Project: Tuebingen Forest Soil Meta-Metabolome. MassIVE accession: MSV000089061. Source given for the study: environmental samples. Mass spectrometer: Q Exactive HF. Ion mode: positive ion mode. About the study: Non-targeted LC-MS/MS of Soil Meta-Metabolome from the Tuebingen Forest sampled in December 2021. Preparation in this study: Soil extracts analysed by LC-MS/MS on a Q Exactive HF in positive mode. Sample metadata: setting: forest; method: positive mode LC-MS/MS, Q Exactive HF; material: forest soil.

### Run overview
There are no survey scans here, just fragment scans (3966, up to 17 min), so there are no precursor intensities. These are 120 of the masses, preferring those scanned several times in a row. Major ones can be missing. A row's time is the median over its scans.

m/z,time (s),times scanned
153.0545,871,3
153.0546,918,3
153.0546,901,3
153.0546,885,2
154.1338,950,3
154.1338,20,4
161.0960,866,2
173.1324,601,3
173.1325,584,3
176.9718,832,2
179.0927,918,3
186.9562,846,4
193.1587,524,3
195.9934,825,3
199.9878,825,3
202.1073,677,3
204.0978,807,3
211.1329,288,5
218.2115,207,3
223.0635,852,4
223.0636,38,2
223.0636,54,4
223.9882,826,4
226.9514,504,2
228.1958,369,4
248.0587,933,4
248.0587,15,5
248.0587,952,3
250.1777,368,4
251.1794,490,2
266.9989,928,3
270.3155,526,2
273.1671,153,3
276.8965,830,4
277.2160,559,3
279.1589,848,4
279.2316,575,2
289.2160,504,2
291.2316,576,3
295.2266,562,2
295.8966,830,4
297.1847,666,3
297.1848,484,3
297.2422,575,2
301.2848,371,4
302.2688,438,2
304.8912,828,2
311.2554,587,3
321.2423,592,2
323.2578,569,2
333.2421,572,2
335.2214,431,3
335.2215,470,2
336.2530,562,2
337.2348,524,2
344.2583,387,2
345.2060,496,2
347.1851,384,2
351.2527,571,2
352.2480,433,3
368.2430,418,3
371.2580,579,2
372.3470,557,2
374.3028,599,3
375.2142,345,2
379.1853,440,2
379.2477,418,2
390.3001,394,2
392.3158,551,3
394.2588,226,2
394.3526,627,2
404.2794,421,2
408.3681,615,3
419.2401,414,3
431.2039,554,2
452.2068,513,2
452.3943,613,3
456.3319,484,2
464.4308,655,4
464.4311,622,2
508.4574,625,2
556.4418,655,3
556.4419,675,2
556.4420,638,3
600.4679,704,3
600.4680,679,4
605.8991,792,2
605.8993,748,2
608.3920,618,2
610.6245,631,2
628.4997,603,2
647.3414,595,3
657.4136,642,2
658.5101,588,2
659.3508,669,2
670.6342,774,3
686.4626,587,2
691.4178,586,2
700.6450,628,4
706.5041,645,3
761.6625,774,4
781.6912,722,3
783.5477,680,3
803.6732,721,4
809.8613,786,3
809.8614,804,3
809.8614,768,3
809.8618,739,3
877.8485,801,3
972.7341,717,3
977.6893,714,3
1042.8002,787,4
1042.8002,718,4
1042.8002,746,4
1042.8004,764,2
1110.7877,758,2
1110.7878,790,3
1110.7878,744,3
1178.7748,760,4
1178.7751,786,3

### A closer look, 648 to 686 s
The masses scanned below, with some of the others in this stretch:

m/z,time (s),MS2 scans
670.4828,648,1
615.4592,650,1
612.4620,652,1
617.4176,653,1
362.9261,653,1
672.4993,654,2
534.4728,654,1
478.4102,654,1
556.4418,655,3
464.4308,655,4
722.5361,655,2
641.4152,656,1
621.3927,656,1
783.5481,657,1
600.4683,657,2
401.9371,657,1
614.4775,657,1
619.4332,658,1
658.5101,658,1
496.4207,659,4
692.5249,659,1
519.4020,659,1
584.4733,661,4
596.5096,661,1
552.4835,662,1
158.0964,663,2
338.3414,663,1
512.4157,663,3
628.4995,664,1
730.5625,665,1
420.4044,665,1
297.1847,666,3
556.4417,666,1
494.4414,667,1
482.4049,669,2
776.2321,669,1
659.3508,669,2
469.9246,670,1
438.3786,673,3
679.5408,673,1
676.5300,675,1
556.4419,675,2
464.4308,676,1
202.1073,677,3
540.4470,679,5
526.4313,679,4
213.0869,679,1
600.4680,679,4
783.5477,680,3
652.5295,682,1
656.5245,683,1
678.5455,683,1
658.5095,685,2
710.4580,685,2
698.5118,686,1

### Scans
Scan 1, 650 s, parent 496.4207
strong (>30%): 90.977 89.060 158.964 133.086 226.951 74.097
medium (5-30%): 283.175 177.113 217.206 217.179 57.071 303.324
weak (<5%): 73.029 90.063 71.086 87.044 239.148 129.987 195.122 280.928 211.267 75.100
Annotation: Ion formula probably C26H58NO7+. Class: Organooxygen compounds.
Fragment ions: m/z 57.071 C4H9+ | m/z 73.029 C3H5O2+ | m/z 283.175 C12H27O7+

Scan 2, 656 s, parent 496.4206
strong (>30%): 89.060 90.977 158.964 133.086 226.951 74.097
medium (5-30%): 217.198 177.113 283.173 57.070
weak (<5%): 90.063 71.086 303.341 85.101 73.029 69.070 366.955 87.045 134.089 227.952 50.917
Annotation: Ion formula probably C26H58NO7+.

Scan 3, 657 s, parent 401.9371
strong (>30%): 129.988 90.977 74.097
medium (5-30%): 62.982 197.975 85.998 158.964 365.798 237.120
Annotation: Reads as inorganic or metal-containing ion.

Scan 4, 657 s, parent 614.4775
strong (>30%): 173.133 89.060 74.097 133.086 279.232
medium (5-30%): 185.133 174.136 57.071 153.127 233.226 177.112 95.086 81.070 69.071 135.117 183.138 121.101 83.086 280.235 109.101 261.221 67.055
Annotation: Ion formula probably C38H64NO5+.
Fragment ions: m/z 57.071 C4H9+ | m/z 67.055 C5H7+ | m/z 69.071 C5H9+ | m/z 81.070 C6H9+ | m/z 83.086 C6H11+ | m/z 95.086 C7H11+ | m/z 109.101 C8H13+ | m/z 121.101 C9H13+ | m/z 135.117 C10H15+ | m/z 153.127 C10H17O+ | m/z 173.133 C13H17+ | m/z 183.138 C11H19O2+ | m/z 185.133 C14H17+ | m/z 233.226 C17H29+ | m/z 261.221 C18H29O+ | m/z 279.232 C18H31O2+

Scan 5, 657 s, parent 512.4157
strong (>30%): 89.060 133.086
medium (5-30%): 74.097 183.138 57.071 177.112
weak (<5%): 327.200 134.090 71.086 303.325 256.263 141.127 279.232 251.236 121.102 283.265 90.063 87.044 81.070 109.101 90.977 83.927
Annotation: Ion formula probably C26H58NO8+. Class: Organooxygen compounds.
Fragment ions: m/z 57.071 C4H9+ | m/z 71.086 C5H11+ | m/z 89.060 C4H9O2+ | m/z 133.086 C6H13O3+ | m/z 177.112 C8H17O4+ | m/z 183.138 C11H19O2+

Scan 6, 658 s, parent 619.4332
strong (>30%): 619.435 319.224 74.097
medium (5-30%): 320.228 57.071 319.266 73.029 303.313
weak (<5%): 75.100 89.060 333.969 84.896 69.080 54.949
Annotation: Ion formula probably C38H60NaO5+. Another ion of the same compound would help confirm this.
Fragment ions: m/z 57.071 C4H9+ | m/z 73.029 C3H5O2+ | m/z 319.224 C18H32NaO3+ | m/z 619.435 C38H60NaO5+ (precursor)

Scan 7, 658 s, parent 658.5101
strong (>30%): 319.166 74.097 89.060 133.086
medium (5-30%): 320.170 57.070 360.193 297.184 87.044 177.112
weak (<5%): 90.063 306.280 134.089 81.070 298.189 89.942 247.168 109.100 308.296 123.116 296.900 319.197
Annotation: Ion formula C33H72NO11+; adduct and structure open. Class: Organooxygen compounds. A better scan would help confirm this.
Fragment ions: m/z 57.070 C4H9+ | m/z 87.044 C4H7O2+ | m/z 89.060 C4H9O2+ | m/z 133.086 C6H13O3+ | m/z 177.112 C8H17O4+

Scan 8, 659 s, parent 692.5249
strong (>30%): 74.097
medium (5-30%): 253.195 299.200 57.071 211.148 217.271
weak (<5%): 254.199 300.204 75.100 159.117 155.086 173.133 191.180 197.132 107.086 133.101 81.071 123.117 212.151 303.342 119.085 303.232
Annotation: Ion formula probably C44H70NO5+.
Fragment ions: m/z 57.071 C4H9+ | m/z 211.148 C16H19+ | m/z 253.195 C19H25+ | m/z 299.200 C20H27O2+

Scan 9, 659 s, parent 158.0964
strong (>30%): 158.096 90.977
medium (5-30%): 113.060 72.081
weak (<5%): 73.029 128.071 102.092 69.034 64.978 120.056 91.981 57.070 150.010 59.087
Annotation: Ion formula C11H12N+; adduct and structure open. Possibly formed in the source.

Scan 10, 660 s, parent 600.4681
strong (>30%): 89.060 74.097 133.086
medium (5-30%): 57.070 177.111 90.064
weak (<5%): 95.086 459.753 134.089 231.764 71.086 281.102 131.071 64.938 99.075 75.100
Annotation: Ion formula C30H66NO10+; adduct and structure open. Class: Organooxygen compounds.
Fragment ions: m/z 57.070 C4H9+ | m/z 71.086 C5H11+ | m/z 89.060 C4H9O2+ | m/z 95.086 C7H11+ | m/z 133.086 C6H13O3+

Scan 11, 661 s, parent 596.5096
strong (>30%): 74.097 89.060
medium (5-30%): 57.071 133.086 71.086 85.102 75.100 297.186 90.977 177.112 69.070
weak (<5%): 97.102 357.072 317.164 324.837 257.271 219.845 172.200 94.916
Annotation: Ion formula C32H70NO8+; adduct and structure open. Class: Organooxygen compounds.
Fragment ions: m/z 57.071 C4H9+ | m/z 69.070 C5H9+ | m/z 71.086 C5H11+ | m/z 85.102 C6H13+ | m/z 97.102 C7H13+

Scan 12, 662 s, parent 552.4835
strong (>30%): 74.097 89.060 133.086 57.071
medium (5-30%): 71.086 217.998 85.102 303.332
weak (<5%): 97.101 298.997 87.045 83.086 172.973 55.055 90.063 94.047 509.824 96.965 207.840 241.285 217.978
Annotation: Ion formula C30H66NO7+; adduct and structure open. Class: Organooxygen compounds.
Fragment ions: m/z 57.071 C4H9+ | m/z 71.086 C5H11+ | m/z 83.086 C6H11+ | m/z 85.102 C6H13+ | m/z 87.045 C4H7O2+ | m/z 97.101 C7H13+

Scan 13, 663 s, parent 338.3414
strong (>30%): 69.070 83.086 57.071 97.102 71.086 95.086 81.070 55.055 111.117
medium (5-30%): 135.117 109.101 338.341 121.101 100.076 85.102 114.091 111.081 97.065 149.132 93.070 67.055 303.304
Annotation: C22H44NO+; most likely C22H43NO as [M+H]+. No structure assigned. Class: Fatty Acyls.
Fragment ions: m/z 55.055 C4H7+ | m/z 57.071 C4H9+ | m/z 67.055 C5H7+ | m/z 69.070 C5H9+ | m/z 71.086 C5H11+ | m/z 81.070 C6H9+ | m/z 83.086 C6H11+ | m/z 85.102 C6H13+ | m/z 93.070 C7H9+ | m/z 95.086 C7H11+ | m/z 97.065 C6H9O+ | m/z 97.102 C7H13+ | m/z 100.076 C5H10NO+ | m/z 109.101 C8H13+ | m/z 111.081 C7H11O+ | m/z 111.117 C8H15+ | m/z 114.091 C6H12NO+ | m/z 121.101 C9H13+ | m/z 135.117 C10H15+ | m/z 149.132 C11H17+ | m/z 338.341 C22H44NO+ (precursor)

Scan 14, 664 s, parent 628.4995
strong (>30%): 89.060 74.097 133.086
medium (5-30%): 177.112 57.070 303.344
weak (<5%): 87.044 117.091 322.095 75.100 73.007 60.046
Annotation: Ion formula probably C32H70NO10+. Class: Organooxygen compounds.
Fragment ions: m/z 57.070 C4H9+ | m/z 87.044 C4H7O2+ | m/z 89.060 C4H9O2+ | m/z 117.091 C6H13O2+ | m/z 133.086 C6H13O3+ | m/z 177.112 C8H17O4+

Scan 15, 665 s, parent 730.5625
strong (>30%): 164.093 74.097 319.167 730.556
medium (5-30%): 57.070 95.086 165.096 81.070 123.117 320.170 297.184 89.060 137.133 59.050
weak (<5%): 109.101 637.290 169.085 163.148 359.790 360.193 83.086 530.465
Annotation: Fragments with one fitting formula: 164.093 C7H10N5+, 137.133 C10H17+, 123.117 C9H15+, 95.086 C7H11+, 89.060 C4H9O2+, 81.070 C6H9+, 74.097 C4H12N+, 59.050 C3H7O+, 57.070 C4H9+.

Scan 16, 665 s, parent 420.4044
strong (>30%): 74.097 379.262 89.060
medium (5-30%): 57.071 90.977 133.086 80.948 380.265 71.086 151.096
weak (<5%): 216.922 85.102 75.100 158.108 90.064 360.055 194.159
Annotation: Ion formula C24H54NO4+; adduct and structure open. Class: Organooxygen compounds. A better scan would help confirm this.
Fragment ions: m/z 57.071 C4H9+ | m/z 71.086 C5H11+ | m/z 85.102 C6H13+ | m/z 151.096 C6H15O4+

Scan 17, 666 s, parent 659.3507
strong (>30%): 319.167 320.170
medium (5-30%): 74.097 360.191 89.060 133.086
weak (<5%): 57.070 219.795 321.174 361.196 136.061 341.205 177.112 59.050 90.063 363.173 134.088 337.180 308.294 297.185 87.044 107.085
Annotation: Fragments with one fitting formula: 133.086 C6H13O3+, 89.060 C4H9O2+, 74.097 C4H12N+.

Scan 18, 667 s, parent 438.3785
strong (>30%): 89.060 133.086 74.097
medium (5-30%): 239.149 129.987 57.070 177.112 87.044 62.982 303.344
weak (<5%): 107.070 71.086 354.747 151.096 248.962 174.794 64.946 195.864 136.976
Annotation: Ion formula C23H52NO6+; adduct and structure open. Class: Organooxygen compounds.
Fragment ions: m/z 57.070 C4H9+ | m/z 71.086 C5H11+ | m/z 87.044 C4H7O2+ | m/z 107.070 C4H11O3+ | m/z 151.096 C6H15O4+ | m/z 239.149 C10H23O6+

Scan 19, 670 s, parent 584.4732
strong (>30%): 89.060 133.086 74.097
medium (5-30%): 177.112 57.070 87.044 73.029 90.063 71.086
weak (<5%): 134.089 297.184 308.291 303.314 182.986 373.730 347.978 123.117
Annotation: Ion formula C30H66NO9+; adduct and structure open. Class: Organooxygen compounds.
Fragment ions: m/z 57.070 C4H9+ | m/z 71.086 C5H11+ | m/z 73.029 C3H5O2+ | m/z 87.044 C4H7O2+ | m/z 89.060 C4H9O2+ | m/z 133.086 C6H13O3+ | m/z 177.112 C8H17O4+

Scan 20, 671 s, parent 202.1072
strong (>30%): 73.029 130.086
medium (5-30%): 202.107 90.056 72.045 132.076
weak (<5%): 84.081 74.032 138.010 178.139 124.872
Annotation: Ion formula C9H16NO4+; adduct and structure open.
Fragment ions: m/z 72.045 C3H6NO+ | m/z 73.029 C3H5O2+ | m/z 90.056 C3H8NO2+ | m/z 130.086 C6H12NO2+ | m/z 202.107 C9H16NO4+ (precursor)

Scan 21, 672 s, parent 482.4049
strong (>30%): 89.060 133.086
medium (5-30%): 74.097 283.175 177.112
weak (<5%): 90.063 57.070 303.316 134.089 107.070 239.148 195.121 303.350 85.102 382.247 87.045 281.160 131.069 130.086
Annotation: C25H56NO7+; most likely C25H52O7 as [M+NH4]+. No structure assigned. Class: Organooxygen compounds.
Fragment ions: m/z 57.070 C4H9+ | m/z 283.175 C12H27O7+
Candidates for C25H52O7 [M+NH4]+, with the chance of each: CCCCCCCCCCCCCOCCOCCOCCOCCOCCOCCO, p=0.21 | CCCCCCCCCCCC(C)OCCOCCOCCOCCOCCOCCO (in silico), p=0.12 | CC(C)CCCCCCCCCCOCCOCCOCCOCCOCCOCCO, p=0.03 | not listed, p=0.64

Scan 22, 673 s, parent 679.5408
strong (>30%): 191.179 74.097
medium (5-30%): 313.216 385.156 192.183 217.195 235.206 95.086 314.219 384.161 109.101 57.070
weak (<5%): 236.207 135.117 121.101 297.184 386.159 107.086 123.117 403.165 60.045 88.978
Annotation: Fragments with one fitting formula: 109.101 C8H13+, 95.086 C7H11+, 74.097 C4H12N+, 57.070 C4H9+. Ranked ion formulas (unconfirmed): C43H71N2O4+ 0.48.

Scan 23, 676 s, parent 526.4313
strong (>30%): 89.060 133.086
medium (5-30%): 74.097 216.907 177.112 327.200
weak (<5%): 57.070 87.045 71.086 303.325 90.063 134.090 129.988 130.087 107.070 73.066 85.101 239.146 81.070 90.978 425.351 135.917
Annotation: C27H60NO8+; most likely C27H56O8 as [M+NH4]+. No structure assigned. Class: Organooxygen compounds.
Fragment ions: m/z 57.070 C4H9+
Candidates for C27H56O8 [M+NH4]+, with the chance of each: CCCCCCCCCCCCCOCCOCCOCCOCCOCCOCCOCCO, p=0.19 | CCCCCCCCCCCC(C)OCCOCCOCCOCCOCCOCCOCCO (in silico), p=0.10 | not listed, p=0.71

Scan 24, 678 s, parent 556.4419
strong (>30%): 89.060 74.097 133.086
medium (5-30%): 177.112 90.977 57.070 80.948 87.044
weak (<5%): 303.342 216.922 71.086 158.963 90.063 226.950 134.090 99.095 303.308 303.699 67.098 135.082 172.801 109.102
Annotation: Ion formula C28H62NO9+; adduct and structure open. Class: Organooxygen compounds.
Fragment ions: m/z 57.070 C4H9+ | m/z 87.044 C4H7O2+ | m/z 89.060 C4H9O2+ | m/z 133.086 C6H13O3+ | m/z 177.112 C8H17O4+

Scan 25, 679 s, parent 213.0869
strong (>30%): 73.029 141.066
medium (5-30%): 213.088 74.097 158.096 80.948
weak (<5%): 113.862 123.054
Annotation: Ion formula C9H13N2O4+; adduct and structure open.
Fragment ions: m/z 73.029 C3H5O2+ | m/z 141.066 C6H9N2O2+ | m/z 213.088 C9H13N2O4+ (precursor)

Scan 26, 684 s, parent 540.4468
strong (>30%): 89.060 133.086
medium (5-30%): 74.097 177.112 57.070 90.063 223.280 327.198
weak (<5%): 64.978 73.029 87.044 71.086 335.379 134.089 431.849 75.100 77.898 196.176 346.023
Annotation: Ion formula C28H62NO8+; adduct and structure open. Class: Organooxygen compounds.
Fragment ions: m/z 57.070 C4H9+ | m/z 73.029 C3H5O2+

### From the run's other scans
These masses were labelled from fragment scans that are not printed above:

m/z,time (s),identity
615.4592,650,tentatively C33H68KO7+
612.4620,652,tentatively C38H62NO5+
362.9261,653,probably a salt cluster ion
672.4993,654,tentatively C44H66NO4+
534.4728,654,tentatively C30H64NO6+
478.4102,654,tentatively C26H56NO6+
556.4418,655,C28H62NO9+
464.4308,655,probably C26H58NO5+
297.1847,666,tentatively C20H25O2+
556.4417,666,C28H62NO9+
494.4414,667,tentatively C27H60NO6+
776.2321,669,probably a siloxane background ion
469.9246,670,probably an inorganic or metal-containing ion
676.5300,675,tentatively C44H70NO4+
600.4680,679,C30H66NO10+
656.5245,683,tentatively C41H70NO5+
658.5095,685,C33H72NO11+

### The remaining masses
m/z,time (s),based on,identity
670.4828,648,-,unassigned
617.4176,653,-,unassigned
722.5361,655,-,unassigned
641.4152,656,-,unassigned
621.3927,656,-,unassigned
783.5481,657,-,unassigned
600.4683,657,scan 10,C30H66NO10+
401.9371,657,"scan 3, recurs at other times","probably an inorganic or metal-containing ion (perhaps background, or a peak's tail)"
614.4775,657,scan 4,tentatively C38H64NO5+
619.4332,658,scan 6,tentatively C38H60NaO5+
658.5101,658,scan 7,probably C33H72NO11+
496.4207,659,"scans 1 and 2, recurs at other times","tentatively C26H58NO7+ (perhaps background, or a peak's tail)"
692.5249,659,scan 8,tentatively C44H70NO5+
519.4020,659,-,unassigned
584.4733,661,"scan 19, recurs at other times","C30H66NO9+ (perhaps background, or a peak's tail)"
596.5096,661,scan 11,C32H70NO8+
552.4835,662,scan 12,C30H66NO7+
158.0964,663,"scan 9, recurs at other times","probably C11H12N+ (perhaps background, or a peak's tail)"
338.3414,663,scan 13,probably C22H43NO [M+H]+
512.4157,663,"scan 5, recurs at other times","tentatively C26H58NO8+ (perhaps background, or a peak's tail)"
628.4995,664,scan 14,tentatively C32H70NO10+
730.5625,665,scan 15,unassigned
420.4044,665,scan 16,probably C24H54NO4+
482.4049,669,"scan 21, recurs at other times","probably C25H52O7 [M+NH4]+ (perhaps background, or a peak's tail)"
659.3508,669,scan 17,unassigned
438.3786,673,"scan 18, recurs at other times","C23H52NO6+ (perhaps background, or a peak's tail)"
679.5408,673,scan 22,unassigned
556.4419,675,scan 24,C28H62NO9+
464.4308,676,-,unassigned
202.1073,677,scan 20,C9H16NO4+
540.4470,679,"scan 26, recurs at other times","C28H62NO8+ (perhaps background, or a peak's tail)"
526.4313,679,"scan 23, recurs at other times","probably C27H56O8 [M+NH4]+ (perhaps background, or a peak's tail)"
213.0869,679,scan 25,C9H13N2O4+
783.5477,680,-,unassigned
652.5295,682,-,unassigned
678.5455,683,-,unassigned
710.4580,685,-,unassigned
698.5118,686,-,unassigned